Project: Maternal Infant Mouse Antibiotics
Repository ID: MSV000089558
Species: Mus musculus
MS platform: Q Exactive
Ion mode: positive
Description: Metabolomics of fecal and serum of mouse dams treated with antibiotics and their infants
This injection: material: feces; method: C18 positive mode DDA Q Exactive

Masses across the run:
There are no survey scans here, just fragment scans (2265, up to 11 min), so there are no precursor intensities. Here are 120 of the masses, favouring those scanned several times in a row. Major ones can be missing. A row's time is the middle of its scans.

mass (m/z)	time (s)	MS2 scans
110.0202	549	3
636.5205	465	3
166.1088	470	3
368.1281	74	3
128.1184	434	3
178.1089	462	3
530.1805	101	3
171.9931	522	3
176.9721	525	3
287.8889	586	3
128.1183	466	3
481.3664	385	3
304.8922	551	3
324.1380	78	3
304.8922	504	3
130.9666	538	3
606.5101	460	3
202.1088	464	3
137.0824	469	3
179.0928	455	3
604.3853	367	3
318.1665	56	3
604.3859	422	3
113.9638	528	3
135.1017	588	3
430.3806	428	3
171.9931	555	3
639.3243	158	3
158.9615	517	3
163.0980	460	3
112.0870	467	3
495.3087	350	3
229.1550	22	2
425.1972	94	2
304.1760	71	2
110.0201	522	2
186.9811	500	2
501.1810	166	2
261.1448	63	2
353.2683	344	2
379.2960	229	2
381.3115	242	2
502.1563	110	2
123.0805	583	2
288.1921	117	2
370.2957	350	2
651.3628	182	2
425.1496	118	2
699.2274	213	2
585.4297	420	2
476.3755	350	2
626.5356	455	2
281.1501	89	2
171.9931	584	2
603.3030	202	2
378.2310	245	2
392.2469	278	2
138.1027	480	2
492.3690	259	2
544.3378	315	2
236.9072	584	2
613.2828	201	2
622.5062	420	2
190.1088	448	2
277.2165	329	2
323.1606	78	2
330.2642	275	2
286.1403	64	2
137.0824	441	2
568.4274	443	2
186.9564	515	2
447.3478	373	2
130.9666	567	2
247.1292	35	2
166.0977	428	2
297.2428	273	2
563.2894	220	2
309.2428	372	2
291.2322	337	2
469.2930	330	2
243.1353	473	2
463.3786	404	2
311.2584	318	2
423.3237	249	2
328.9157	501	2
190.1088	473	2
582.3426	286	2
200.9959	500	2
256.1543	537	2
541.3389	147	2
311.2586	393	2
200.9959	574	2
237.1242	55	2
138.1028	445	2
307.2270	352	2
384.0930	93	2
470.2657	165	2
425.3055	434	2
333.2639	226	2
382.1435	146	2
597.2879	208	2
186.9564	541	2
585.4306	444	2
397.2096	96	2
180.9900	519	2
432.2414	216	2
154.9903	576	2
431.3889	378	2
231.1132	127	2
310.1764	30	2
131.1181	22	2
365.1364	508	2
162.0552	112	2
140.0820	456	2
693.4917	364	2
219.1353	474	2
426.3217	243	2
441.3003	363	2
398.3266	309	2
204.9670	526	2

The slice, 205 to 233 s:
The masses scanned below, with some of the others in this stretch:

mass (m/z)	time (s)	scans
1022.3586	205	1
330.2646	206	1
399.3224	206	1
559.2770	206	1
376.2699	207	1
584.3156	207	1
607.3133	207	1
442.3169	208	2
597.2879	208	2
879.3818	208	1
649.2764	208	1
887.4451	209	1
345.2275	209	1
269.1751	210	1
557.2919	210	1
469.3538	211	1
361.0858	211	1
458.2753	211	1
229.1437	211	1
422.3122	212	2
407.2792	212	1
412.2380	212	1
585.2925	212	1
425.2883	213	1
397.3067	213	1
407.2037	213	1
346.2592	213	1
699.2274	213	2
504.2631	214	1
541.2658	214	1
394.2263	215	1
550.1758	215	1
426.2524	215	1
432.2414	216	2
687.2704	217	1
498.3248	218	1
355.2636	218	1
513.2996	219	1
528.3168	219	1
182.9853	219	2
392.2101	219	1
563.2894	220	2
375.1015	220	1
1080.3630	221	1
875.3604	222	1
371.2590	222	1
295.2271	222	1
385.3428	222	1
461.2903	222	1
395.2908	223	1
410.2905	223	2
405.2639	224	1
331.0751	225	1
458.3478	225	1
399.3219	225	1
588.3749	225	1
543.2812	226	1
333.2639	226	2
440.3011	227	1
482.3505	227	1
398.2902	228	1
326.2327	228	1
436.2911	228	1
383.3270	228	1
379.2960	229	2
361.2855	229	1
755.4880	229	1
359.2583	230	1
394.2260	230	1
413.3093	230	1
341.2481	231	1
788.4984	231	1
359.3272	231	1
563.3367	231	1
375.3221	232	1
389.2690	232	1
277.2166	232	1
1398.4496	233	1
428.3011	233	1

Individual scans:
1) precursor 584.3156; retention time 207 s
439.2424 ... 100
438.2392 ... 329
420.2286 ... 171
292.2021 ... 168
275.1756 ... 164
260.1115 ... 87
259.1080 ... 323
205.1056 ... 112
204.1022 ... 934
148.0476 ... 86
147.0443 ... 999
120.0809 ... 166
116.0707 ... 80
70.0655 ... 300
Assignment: Fragments with one fitting formula: 120.0809 C8H10N+, 116.0707 C5H10NO2+, 70.0655 C4H8N+. Tentative formulas, best first: C32H46N3O5S+, score 0.18. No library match.

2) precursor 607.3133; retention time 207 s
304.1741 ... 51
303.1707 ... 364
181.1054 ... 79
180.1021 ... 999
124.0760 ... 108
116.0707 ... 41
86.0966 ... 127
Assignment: Tentative composition C33H43N4O7+. (p = 0.89).
Assigned peaks:
86.0966: C5H12N+
116.0707: C5H10NO2+
124.0760: C7H10NO+
180.1021: C10H14NO2+
303.1707: C17H23N2O3+

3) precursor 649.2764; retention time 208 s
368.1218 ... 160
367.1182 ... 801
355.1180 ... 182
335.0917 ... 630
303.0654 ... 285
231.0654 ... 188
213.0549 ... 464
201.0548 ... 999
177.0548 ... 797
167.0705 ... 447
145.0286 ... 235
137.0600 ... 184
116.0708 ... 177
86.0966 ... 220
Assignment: C35H41N2O10+; most likely C35H40N2O10 as [M+H]+. No structure assigned. (p = 0.83).
Structure candidates for C35H40N2O10 [M+H]+, most likely first:
COc1cc(C=CC(=O)NCCCCNC(=O)C=Cc2cc(OC)c3c(c2)C(CO)C(c2cc(OC)c(O)c(OC)c2)O3)ccc1O (in silico): 10%
something else: 90%
Assigned peaks:
86.0966: C5H12N+
116.0708: C5H10NO2+
137.0600: C8H9O2+
145.0286: C9H5O2+
167.0705: C9H11O3+
177.0548: C10H9O3+
201.0548: C12H9O3+
213.0549: C13H9O3+
231.0654: C13H11O4+
303.0654: C19H11O4+
335.0917: C20H15O5+
355.1180: C20H19O6+
367.1182: C21H19O6+

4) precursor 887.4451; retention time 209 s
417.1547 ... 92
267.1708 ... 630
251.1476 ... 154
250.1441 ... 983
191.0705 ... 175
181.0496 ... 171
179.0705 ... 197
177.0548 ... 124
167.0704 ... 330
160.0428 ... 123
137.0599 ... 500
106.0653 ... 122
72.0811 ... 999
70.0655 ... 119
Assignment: Fragments with one fitting formula: 167.0704 C9H11O3+, 137.0599 C8H9O2+, 106.0653 C7H8N+, 72.0811 C4H10N+, 70.0655 C4H8N+. Formula: undetermined. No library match.

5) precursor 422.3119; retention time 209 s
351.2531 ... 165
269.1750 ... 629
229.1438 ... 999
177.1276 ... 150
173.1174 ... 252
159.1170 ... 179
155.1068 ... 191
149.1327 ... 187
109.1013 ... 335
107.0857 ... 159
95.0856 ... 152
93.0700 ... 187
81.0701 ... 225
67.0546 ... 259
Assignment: Probably MG 18:1;O3, C21H40O7, as [M+NH4]+. (p = 0.73).
Assigned peaks:
67.0546: C5H7+
81.0701: C6H9+
93.0700: C7H9+
95.0856: C7H11+
107.0857: C8H11+
109.1013: C8H13+
149.1327: C11H17+
155.1068: C9H15O2+
159.1170: C12H15+
173.1174: C9H17O3+
177.1276: C12H17O+
229.1438: C12H21O4+
351.2531: C21H35O4+

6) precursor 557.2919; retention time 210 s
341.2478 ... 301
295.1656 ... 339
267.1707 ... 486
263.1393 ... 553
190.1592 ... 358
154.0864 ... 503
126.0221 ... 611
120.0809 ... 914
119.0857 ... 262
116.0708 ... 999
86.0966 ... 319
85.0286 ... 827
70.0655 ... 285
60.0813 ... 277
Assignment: Level 4: C23H44F2N4O7P+.
Assigned peaks:
60.0813: C3H10N+
70.0655: C4H8N+
85.0286: C4H5O2+
86.0966: C5H12N+
116.0708: C5H10NO2+
119.0857: C9H11+
120.0809: C8H10N+
154.0864: C8H12NO2+
190.1592: C13H20N+
263.1393: C14H19N2O3+
267.1707: C14H23N2O3+
295.1656: C15H23N2O4+

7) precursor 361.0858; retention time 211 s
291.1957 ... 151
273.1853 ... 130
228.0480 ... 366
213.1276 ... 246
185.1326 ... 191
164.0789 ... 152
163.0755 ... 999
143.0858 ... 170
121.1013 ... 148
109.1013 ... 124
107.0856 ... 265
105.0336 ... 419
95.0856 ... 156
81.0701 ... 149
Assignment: Tentative composition C17H17N2O5S+. (p = 0.54).
Assigned peaks:
81.0701: C6H9+
95.0856: C7H11+
105.0336: C7H5O+
107.0856: C8H11+
121.1013: C9H13+
143.0858: C11H11+
163.0755: C10H11O2+ (C7H6N2O3S lost)
185.1326: C14H17+ (C3N2O5S lost)
213.1276: C15H17O+ (C2N2O4S lost)
228.0480: C13H10NOS+ (C4H7NO4 lost)

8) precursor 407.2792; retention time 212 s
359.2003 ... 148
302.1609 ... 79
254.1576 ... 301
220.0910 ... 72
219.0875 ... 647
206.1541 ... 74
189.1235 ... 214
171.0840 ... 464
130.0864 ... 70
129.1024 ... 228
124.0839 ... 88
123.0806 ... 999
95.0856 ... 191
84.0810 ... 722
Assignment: Fragments with one fitting formula: 130.0864 C6H12NO2+, 129.1024 C6H13N2O+, 123.0806 C8H11O+, 95.0856 C7H11+, 84.0810 C5H10N+. Formula: undetermined. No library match.

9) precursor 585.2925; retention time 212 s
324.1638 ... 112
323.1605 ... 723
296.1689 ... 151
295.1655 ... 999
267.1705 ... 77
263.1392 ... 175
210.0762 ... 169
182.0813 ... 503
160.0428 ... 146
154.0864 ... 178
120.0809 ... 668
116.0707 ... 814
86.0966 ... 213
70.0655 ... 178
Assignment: C30H41N4O8+; most likely C30H40N4O8 as [M+H]+. No structure assigned. (p = 0.77).
Assigned peaks:
70.0655: C4H8N+
86.0966: C5H12N+
116.0707: C5H10NO2+
120.0809: C8H10N+
154.0864: C8H12NO2+
182.0813: C9H12NO3+
210.0762: C10H12NO4+
263.1392: C14H19N2O3+
267.1705: C14H23N2O3+
295.1655: C15H23N2O4+
323.1605: C16H23N2O5+

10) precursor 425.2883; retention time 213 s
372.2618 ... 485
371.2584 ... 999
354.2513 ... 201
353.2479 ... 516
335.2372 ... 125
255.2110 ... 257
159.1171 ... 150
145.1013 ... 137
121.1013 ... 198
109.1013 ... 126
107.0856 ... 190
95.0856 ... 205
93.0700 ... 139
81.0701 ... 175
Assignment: Fragments with one fitting formula: 159.1171 C12H15+, 145.1013 C11H13+, 121.1013 C9H13+, 109.1013 C8H13+, 107.0856 C8H11+, 95.0856 C7H11+, 93.0700 C7H9+, 81.0701 C6H9+. Formula: undetermined. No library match.

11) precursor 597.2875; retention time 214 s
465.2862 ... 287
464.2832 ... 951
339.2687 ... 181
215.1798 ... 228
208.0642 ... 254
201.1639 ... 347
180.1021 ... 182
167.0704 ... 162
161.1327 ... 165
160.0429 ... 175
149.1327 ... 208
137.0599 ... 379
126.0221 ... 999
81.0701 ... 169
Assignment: [M+NH4]+ of C26H45NO9S2; probably Taurochenodeoxycholic acid 3-sulfate, CC(CCC(=O)NCCS(=O)(=O)O)C1CCC2C3C(O)CC4CC(OS(=O)(=O)O)CCC4(C)C3CCC12C or a near isomer. (p = 0.86).
Structure candidates for C26H45NO9S2 [M+NH4]+, most likely first:
Taurochenodeoxycholic acid 3-sulfate, CC(CCC(=O)NCCS(=O)(=O)O)C1CCC2C3C(O)CC4CC(OS(=O)(=O)O)CCC4(C)C3CCC12C: 37%
Taurochenodeoxycholic acid 7-sulfate, CC(CCC(=O)NCCS(=O)(=O)O)C1CCC2C3C(OS(=O)(=O)O)CC4CC(O)CCC4(C)C3CCC12C: 12%
taurodeoxycholic acid 3-sulfate, CC(CCC(=O)NCCS(=O)(=O)O)C1CCC2C3CCC4CC(OS(=O)(=O)O)CCC4(C)C3CC(O)C12C: 9%
something else: 42%
Assigned peaks:
81.0701: C6H9+
126.0221: C2H8NO3S+
137.0599: C8H9O2+
149.1327: C11H17+
160.0429: C6H10NO2S+
161.1327: C12H17+
167.0704: C9H11O3+
180.1021: C10H14NO2+
201.1639: C15H21+
208.0642: C7H14NO4S+
215.1798: C16H23+
339.2687: C24H35O+

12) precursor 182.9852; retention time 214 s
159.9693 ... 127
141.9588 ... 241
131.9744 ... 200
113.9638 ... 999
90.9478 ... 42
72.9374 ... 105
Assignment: Likely inorganic or metal-containing ion. (p = 0.80)

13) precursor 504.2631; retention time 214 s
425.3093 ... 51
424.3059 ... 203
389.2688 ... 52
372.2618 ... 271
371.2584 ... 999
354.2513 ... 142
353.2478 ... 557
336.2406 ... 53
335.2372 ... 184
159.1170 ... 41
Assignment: Tentative composition C24H42NO8S+.

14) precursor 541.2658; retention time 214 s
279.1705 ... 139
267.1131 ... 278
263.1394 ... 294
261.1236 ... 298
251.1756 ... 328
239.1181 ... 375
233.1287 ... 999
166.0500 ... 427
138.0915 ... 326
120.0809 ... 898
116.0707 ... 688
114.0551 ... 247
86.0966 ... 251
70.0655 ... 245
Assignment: Fragments with one fitting formula: 138.0915 C8H12NO+, 120.0809 C8H10N+, 116.0707 C5H10NO2+, 114.0551 C5H8NO2+, 86.0966 C5H12N+, 70.0655 C4H8N+. Tentative formulas, best first: C28H37N4O7+, score 0.19. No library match.

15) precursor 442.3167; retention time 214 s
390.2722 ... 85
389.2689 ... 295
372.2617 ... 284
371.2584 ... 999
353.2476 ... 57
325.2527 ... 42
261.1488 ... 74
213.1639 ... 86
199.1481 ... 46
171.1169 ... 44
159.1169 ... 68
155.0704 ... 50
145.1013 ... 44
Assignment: [M+NH4]+ of C24H40O6; a weak lead is alpha-Phocaecholic acid, CC(CC(O)C(=O)O)C1CCC2C3C(O)CC4CC(O)CCC4(C)C3CC(O)C12C or something close to it. (p = 0.51). Likely class: Steroids and steroid derivatives.
Structure candidates for C24H40O6 [M+NH4]+, most likely first:
alpha-Phocaecholic acid, CC(CC(O)C(=O)O)C1CCC2C3C(O)CC4CC(O)CCC4(C)C3CC(O)C12C: 30%
CC(CC(O)C(=O)O)C1CC(O)C2C3C(O)CC4CC(O)CCC4(C)C3CCC12C: 11%
1b,3a,7b-Trihydroxy-5b-cholanoic acid, CC12CCC3C(C(O)CC4CC(O)CC(O)C43C)C1CCC2C(O)CCCC(=O)O: 8%
CC(CCC(=O)O)C1CCC2C3C(O)CC4CC(O)CCC4(CO)C3CC(O)C12C: 4%
CC(CCC(=O)O)C1(O)CCC2C3C(O)CC4CC(O)CCC4(C)C3CC(O)C21C: 3%
something else: 44%
Assigned peaks:
145.1013: C11H13+
155.0704: C8H11O3+
159.1169: C12H15+
171.1169: C13H15+
199.1481: C15H19+
213.1639: C16H21+
325.2527: C23H33O+
353.2476: C24H33O2+
371.2584: C24H35O3+
389.2689: C24H37O4+ (2 H2O + NH3 lost)

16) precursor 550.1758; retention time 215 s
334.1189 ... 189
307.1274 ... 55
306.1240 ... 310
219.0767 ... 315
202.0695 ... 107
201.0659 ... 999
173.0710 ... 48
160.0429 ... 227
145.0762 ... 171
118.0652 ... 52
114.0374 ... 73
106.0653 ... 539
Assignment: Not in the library, but it fragments like Apalcillin (CC1(C)SC2C(NC(=O)C(NC(=O)c3cnc4cccnc4c3O)c3ccccc3)C(=O)N2C1C(=O)O) offset by +28.0313 = +C2H4. Ion C27H28N5O6S+, neutral C27H27N5O6S. The link is tentative.
Assigned peaks:
106.0653: C7H8N+
114.0374: C5H8NS+
118.0652: C8H8N+
160.0429: C6H10NO2S+
173.0710: C10H9N2O+
219.0767: C11H11N2O3+

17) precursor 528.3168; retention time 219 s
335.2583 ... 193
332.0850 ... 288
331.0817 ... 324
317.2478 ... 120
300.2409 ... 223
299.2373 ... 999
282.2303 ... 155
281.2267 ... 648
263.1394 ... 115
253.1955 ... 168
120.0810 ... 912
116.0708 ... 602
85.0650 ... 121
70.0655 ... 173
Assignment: Composition C27H46NO9+; not identified further. (p = 0.96).
Assigned peaks:
85.0650: C5H9O+
253.1955: C19H25+
281.2267: C21H29+
299.2373: C21H31O+
317.2478: C21H33O2+
335.2583: C21H35O3+ (C6H11NO6 lost)

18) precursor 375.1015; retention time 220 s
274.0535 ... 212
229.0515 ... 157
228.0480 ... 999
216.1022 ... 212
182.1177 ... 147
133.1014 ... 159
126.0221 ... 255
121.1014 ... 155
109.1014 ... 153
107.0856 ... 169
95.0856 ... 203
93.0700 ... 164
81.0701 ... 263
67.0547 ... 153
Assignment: Tentative formulas, best first: C18H19N2O5S+, score 0.89. Top candidate: [M+H]+ of C18H18N2O5S. If C18H19N2O5S+: fragments: 274.0535 C14H12NO3S+, 228.0480 C13H10NOS+, 216.1022 C13H14NO2+, 133.1014 C10H13+, 126.0221 C2H8NO3S+, 121.1014 C9H13+, 109.1014 C8H13+, 107.0856 C8H11+, 95.0856 C7H11+, 93.0700 C7H9+, 81.0701 C6H9+, 67.0547 C5H7+. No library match.

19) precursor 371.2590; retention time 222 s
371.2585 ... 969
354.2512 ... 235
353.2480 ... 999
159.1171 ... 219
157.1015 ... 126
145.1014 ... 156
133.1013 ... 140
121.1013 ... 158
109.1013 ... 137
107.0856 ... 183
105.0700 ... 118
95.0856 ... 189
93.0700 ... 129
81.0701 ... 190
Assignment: Level 3: related to the [M+H-H2O]+ ion of Deoxycholic acid, CC(CCC(=O)O)C1CCC2C3CCC4CC(O)CCC4(C)C3CC(O)C12C, with -H4 (-4.0313 Da). That gives C24H35O3+. The link is tentative.
Assigned peaks:
81.0701: C6H9+
93.0700: C7H9+
95.0856: C7H11+
105.0700: C8H9+
107.0856: C8H11+
109.1013: C8H13+
121.1013: C9H13+
133.1013: C10H13+
145.1014: C11H13+
157.1015: C12H13+
159.1171: C12H15+
353.2480: C24H33O2+ (H2O lost)
371.2585: C24H35O3+ (precursor)

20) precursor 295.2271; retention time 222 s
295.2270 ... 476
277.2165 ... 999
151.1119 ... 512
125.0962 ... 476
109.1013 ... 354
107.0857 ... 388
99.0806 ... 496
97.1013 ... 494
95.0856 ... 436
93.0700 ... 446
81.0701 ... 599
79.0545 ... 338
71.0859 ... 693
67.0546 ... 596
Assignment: Composition C18H31O3+; not identified further. (p = 1.00).
Assigned peaks:
67.0546: C5H7+
71.0859: C5H11+
79.0545: C6H7+
81.0701: C6H9+
93.0700: C7H9+
95.0856: C7H11+
97.1013: C7H13+ (C11H18O3 lost)
99.0806: C6H11O+ (C12H20O2 lost)
107.0857: C8H11+ (C10H20O3 lost)
109.1013: C8H13+ (C10H18O3 lost)
125.0962: C8H13O+ (C10H18O2 lost)
151.1119: C10H15O+ (C8H16O2 lost)
277.2165: C18H29O2+ (H2O lost)
295.2270: C18H31O3+ (precursor)

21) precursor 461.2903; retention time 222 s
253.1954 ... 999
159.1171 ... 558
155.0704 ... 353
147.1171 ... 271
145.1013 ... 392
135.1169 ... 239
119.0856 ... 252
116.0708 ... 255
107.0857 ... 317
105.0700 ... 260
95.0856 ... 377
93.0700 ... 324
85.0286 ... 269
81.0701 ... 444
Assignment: The ion is best explained as C27H41O6+.
Assigned peaks:
81.0701: C6H9+
85.0286: C4H5O2+
93.0700: C7H9+
95.0856: C7H11+
105.0700: C8H9+
107.0857: C8H11+
119.0856: C9H11+
135.1169: C10H15+
145.1013: C11H13+
147.1171: C11H15+
155.0704: C8H11O3+
159.1171: C12H15+
253.1954: C19H25+

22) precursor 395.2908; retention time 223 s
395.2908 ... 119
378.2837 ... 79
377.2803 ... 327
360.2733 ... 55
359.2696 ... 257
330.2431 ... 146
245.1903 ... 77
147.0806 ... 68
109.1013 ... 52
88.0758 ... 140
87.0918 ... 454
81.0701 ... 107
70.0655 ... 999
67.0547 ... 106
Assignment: C22H39N2O4+; most likely C22H38N2O4 as [M+H]+. No structure assigned. (p = 0.84).
Assigned peaks:
67.0547: C5H7+
70.0655: C4H8N+
81.0701: C6H9+
87.0918: C4H11N2+
88.0758: C4H10NO+
109.1013: C8H13+
147.0806: C10H11O+
245.1903: C17H25O+ (C5H14N2O3 lost)
330.2431: C21H32NO2+
359.2696: C22H35N2O2+ (2 H2O lost)
377.2803: C22H37N2O3+ (H2O lost)
395.2908: C22H39N2O4+ (precursor)

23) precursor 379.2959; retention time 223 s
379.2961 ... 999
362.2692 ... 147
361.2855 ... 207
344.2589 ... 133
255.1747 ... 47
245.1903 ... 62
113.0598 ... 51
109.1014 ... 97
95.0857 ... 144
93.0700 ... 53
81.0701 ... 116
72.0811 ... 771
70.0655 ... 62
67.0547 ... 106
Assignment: C22H39N2O3+; most likely C22H38N2O3 as [M+H]+. No structure assigned. (p = 0.84).
Assigned peaks:
67.0547: C5H7+
70.0655: C4H8N+
72.0811: C4H10N+
81.0701: C6H9+
93.0700: C7H9+
95.0857: C7H11+
109.1014: C8H13+
113.0598: C6H9O2+
245.1903: C17H25O+ (C5H14N2O2 lost)
344.2589: C22H34NO2+ (H2O + NH3 lost)
361.2855: C22H37N2O2+ (H2O lost)
362.2692: C22H36NO3+ (NH3 lost)
379.2961: C22H39N2O3+ (precursor)

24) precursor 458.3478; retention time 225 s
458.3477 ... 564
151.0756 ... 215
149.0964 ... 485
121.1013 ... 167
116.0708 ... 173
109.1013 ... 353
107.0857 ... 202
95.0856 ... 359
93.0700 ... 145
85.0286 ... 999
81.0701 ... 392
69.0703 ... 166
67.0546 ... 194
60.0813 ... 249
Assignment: acylcarnitine; CAR 18:1;O2; C25H47NO6; [M+H]+. The places of the oxygens and of any double bond are not determined.
Assigned peaks:
60.0813: C3H10N+
67.0546: C5H7+
69.0703: C5H9+
81.0701: C6H9+
85.0286: C4H5O2+
93.0700: C7H9+
95.0856: C7H11+
107.0857: C8H11+
109.1013: C8H13+
116.0708: C5H10NO2+
121.1013: C9H13+
149.0964: C10H13O+
151.0756: C9H11O2+
458.3477: C25H48NO6+ (precursor)

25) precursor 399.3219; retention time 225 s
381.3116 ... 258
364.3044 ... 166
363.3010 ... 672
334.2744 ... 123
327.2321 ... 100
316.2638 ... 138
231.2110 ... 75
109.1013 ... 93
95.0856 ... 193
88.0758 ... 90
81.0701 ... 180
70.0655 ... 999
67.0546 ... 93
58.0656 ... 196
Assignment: C22H43N2O4+; most likely C22H42N2O4 as [M+H]+. No structure assigned. (p = 0.91).
Assigned peaks:
58.0656: C3H8N+
67.0546: C5H7+
70.0655: C4H8N+
81.0701: C6H9+
88.0758: C4H10NO+
95.0856: C7H11+
109.1013: C8H13+
316.2638: C21H34NO+
334.2744: C21H36NO2+
363.3010: C22H39N2O2+ (2 H2O lost)
381.3116: C22H41N2O3+ (H2O lost)

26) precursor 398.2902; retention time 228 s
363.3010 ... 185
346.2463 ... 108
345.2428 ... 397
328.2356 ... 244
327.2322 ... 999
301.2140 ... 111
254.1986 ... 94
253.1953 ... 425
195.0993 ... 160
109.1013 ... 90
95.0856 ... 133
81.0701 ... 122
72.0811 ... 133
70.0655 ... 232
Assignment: Composition C22H40NO5+; not identified further. (p = 1.00).
Assigned peaks:
81.0701: C6H9+
95.0856: C7H11+
109.1013: C8H13+
253.1953: C19H25+
327.2322: C22H31O2+
345.2428: C22H33O3+ (2 H2O + NH3 lost)

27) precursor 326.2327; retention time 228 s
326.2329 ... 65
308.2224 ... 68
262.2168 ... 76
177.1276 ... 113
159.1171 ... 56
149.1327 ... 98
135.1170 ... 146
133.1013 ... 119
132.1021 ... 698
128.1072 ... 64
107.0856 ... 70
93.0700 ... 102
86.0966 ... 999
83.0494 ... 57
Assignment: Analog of 3-hydroxylauroyl leucine (CCCCCCCCCC(O)CC(=O)NC(CC(C)C)C(=O)O); mass difference -4.0313, -H4. Ion C18H32NO4+, neutral C18H31NO4. Likely change: four fewer hydrogens (two more double bonds or rings). The formula is firmer than the structure.
Assigned peaks:
86.0966: C5H12N+
93.0700: C7H9+
107.0856: C8H11+
132.1021: C6H14NO2+ (C12H18O2 lost)
159.1171: C12H15+
177.1276: C12H17O+ (C6H15NO3 lost)
262.2168: C17H28NO+ (CH2O2 + H2O lost)
308.2224: C18H30NO3+ (H2O lost)
326.2329: C18H32NO4+ (precursor)

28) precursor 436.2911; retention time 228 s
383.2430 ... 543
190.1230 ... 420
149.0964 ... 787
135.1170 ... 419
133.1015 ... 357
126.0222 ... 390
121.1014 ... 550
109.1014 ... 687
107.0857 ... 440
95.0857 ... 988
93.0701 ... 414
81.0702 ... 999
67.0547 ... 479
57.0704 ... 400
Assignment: Composition C21H42NO8+; not identified further. (p = 0.92).
Assigned peaks:
57.0704: C4H9+
67.0547: C5H7+
81.0702: C6H9+
93.0701: C7H9+
95.0857: C7H11+
107.0857: C8H11+
109.1014: C8H13+
121.1014: C9H13+
133.1015: C10H13+
135.1170: C10H15+
149.0964: C10H13O+
190.1230: C12H16NO+
383.2430: C21H35O6+ (2 H2O + NH3 lost)

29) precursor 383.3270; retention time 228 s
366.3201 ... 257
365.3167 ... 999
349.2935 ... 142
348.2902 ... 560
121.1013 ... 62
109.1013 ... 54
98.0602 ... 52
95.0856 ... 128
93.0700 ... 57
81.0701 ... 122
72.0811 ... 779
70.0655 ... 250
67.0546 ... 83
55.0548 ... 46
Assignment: C22H43N2O3+; most likely C22H42N2O3 as [M+H]+. No structure assigned. (p = 0.97).
Assigned peaks:
55.0548: C4H7+
67.0546: C5H7+
70.0655: C4H8N+
72.0811: C4H10N+
81.0701: C6H9+
93.0700: C7H9+
95.0856: C7H11+
98.0602: C5H8NO+
109.1013: C8H13+
121.1013: C9H13+
348.2902: C22H38NO2+ (H2O + NH3 lost)
365.3167: C22H41N2O2+ (H2O lost)

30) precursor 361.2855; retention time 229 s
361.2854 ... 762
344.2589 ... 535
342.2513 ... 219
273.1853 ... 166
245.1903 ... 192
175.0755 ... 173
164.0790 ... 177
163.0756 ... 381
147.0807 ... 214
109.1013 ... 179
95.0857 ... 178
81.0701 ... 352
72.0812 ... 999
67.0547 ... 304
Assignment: Appears at about the same time as scan 23, and together they fit one molecule, C22H38N2O3, as [M+H]+ there and [M+H-H2O]+ here. So this ion is probably C22H37N2O2+.
Assigned peaks:
67.0547: C5H7+
72.0812: C4H10N+
81.0701: C6H9+
95.0857: C7H11+
109.1013: C8H13+
147.0807: C10H11O+
163.0756: C10H11O2+ (C12H26N2 lost)
175.0755: C11H11O2+ (C11H26N2 lost)
245.1903: C17H25O+ (C5H12N2O lost)
273.1853: C18H25O2+ (C4H12N2 lost)
344.2589: C22H34NO2+ (NH3 lost)
361.2854: C22H37N2O2+ (precursor)

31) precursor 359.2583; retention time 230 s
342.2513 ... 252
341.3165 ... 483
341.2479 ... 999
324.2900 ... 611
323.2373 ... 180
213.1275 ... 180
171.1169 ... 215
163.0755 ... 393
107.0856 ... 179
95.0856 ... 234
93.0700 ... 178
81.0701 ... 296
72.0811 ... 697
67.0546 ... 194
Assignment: Composition C23H35O3+; not identified further. (p = 0.98).
Assigned peaks:
67.0546: C5H7+
81.0701: C6H9+
93.0700: C7H9+
95.0856: C7H11+
107.0856: C8H11+
163.0755: C10H11O2+ (C13H24O lost)
171.1169: C13H15+ (C10H20O3 lost)
213.1275: C15H17O+ (C8H18O2 lost)
323.2373: C23H31O+ (2 H2O lost)
341.2479: C23H33O2+ (H2O lost)

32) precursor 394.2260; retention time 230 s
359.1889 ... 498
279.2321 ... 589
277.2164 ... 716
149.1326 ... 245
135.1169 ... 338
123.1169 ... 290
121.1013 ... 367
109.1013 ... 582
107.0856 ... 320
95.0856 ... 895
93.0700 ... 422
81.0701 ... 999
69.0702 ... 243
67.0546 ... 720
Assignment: C18H36NO6S+; most likely C18H32O6S as [M+NH4]+. No structure assigned. (p = 0.91). Likely class: Fatty Acyls.
Assigned peaks:
67.0546: C5H7+
69.0702: C5H9+
81.0701: C6H9+
93.0700: C7H9+
95.0856: C7H11+
107.0856: C8H11+
109.1013: C8H13+
121.1013: C9H13+
123.1169: C9H15+
135.1169: C10H15+
149.1326: C11H17+
359.1889: C18H31O5S+ (H2O + NH3 lost)

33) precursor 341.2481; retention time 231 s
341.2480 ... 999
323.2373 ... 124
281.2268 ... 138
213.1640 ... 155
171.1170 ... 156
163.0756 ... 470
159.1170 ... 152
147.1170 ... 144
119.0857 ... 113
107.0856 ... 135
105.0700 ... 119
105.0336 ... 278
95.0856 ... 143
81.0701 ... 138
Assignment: Composition C23H33O2+; not identified further. (p = 1.00). Likely class: Steroids and steroid derivatives.
Structure candidates for C23H36O4 [M+H-2H2O]+, most likely first:
Nor-3k, 7a-COOH, CC(CC(=O)O)C1CCC2C3C(O)CC4CC(=O)CCC4(C)C3CCC12C: 29%
CC(CC(=O)O)C1CCC2C3C=CC4CC(O)CCC4(C)C3CC(O)C12C: 5%
something else: 66%
Assigned peaks:
81.0701: C6H9+
95.0856: C7H11+
105.0336: C7H5O+
105.0700: C8H9+
107.0856: C8H11+
119.0857: C9H11+
147.1170: C11H15+ (C12H18O2 lost)
159.1170: C12H15+ (C11H18O2 lost)
163.0756: C10H11O2+ (C13H22 lost)
171.1170: C13H15+ (C10H18O2 lost)
213.1640: C16H21+ (C7H12O2 lost)
281.2268: C21H29+ (C2H4O2 lost)
323.2373: C23H31O+ (H2O lost)
341.2480: C23H33O2+ (precursor)

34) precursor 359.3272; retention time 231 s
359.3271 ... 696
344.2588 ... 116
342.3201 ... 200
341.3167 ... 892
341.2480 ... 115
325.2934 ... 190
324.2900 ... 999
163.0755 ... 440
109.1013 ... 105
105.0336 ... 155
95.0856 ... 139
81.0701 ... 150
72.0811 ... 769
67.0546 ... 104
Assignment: C20H43N2O3+; most likely C20H42N2O3 as [M+H]+. No structure assigned. (p = 0.85).
Structure candidates for C20H42N2O3 [M+H]+, most likely first:
NCCCCNC(=O)CCCCCCCCC(O)CCCCCCO (in silico): 6%
NCCCCNC(=O)CCCCCCCC(O)CCCCCCCO (in silico): 5%
something else: 89%
Assigned peaks:
67.0546: C5H7+
72.0811: C4H10N+
81.0701: C6H9+
95.0856: C7H11+
105.0336: C7H5O+
109.1013: C8H13+
324.2900: C20H38NO2+ (H2O + NH3 lost)
341.3167: C20H41N2O2+ (H2O lost)
359.3271: C20H43N2O3+ (precursor)

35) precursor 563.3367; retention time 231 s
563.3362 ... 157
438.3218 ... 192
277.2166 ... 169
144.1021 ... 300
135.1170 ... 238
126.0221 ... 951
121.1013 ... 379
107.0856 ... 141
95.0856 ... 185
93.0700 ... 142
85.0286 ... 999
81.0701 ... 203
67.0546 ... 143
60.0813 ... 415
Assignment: C27H51N2O8S+; most likely C27H50N2O8S as [M+H]+. No structure assigned. (p = 0.95).
Structure candidates for C27H50N2O8S [M+H]+, most likely first:
C[N+](C)(C)CC(CC(=O)[O-])OC(=O)CCCCCCCC=CCCCCCCCC(=O)NCCS(=O)(=O)O (in silico): 19%
something else: 81%
Assigned peaks:
60.0813: C3H10N+
67.0546: C5H7+
81.0701: C6H9+
85.0286: C4H5O2+
93.0700: C7H9+
95.0856: C7H11+
107.0856: C8H11+
121.1013: C9H13+
126.0221: C2H8NO3S+
135.1170: C10H15+
144.1021: C7H14NO2+
277.2166: C18H29O2+
438.3218: C25H44NO5+ (C2H7NO3S lost)
563.3362: C27H51N2O8S+ (precursor)

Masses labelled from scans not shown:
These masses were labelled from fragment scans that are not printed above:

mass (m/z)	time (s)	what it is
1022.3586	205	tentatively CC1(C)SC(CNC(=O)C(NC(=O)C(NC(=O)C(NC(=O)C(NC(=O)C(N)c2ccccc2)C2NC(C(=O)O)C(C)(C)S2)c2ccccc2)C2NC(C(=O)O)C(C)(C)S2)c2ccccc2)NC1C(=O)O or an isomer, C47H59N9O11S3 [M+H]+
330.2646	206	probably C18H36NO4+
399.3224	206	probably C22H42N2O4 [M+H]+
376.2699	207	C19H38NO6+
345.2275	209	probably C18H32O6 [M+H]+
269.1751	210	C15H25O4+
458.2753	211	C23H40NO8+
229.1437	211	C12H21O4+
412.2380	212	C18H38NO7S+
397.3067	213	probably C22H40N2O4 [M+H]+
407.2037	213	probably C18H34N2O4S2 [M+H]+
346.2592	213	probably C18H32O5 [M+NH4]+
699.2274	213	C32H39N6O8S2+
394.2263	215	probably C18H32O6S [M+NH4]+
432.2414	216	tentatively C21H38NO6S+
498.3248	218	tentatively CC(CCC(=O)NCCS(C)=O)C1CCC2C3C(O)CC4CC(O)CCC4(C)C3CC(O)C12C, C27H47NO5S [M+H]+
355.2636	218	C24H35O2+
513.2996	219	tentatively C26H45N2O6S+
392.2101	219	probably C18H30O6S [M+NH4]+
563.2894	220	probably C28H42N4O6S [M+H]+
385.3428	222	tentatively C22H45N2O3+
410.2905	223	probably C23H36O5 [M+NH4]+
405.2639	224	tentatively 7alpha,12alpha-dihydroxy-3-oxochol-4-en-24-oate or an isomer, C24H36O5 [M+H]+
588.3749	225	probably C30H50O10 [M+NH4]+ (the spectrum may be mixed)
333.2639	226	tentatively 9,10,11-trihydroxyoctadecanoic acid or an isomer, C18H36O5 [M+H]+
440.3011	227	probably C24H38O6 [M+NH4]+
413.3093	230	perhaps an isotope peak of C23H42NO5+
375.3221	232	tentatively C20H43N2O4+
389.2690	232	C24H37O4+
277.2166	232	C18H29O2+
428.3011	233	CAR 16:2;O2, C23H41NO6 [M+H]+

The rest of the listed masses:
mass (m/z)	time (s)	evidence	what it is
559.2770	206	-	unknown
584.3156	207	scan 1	unknown
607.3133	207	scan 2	tentatively C33H43N4O7+
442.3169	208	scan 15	tentatively alpha-Phocaecholic acid or an isomer, C24H40O6 [M+NH4]+
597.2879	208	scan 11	likely Taurochenodeoxycholic acid 3-sulfate or an isomer, C26H45NO9S2 [M+NH4]+
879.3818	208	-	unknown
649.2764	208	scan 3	probably C35H40N2O10 [M+H]+
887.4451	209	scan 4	unknown
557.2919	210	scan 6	C23H44F2N4O7P+
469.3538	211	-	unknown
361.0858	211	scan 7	tentatively C17H17N2O5S+
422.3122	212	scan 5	likely MG 18:1;O3, C21H40O7 [M+NH4]+
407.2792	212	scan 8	unknown
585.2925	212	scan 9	probably C30H40N4O8 [M+H]+
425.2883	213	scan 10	unknown
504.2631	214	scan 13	tentatively C24H42NO8S+
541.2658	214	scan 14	unknown
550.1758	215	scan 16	C27H28N5O6S+
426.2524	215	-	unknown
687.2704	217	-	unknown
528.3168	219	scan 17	C27H46NO9+
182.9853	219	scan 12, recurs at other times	probably an inorganic or metal-containing ion (perhaps background, or a peak's tail)
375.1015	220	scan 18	unknown
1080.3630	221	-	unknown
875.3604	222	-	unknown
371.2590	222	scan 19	C24H35O3+
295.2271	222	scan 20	C18H31O3+
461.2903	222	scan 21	C27H41O6+
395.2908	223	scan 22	probably C22H38N2O4 [M+H]+
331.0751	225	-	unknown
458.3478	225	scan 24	CAR 18:1;O2, C25H47NO6 [M+H]+
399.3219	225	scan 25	probably C22H42N2O4 [M+H]+
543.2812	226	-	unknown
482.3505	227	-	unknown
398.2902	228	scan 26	C22H40NO5+
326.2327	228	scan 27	C18H32NO4+
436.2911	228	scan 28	C21H42NO8+
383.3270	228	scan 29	probably C22H42N2O3 [M+H]+
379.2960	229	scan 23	probably C22H38N2O3 [M+H]+
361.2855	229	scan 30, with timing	probably [M+H-H2O]+ of the molecule that gives 379.2960 (C22H38N2O3)
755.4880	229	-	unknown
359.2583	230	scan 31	C23H35O3+
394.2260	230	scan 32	probably C18H32O6S [M+NH4]+
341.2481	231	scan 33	C23H33O2+
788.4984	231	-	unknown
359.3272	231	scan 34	probably C20H42N2O3 [M+H]+
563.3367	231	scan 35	probably C27H50N2O8S [M+H]+
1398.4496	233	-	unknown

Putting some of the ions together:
- At 229 s, 2 masses probably come from one molecule, C22H38N2O3: 379.2960 [M+H]+ and 361.2855 [M+H-H2O]+.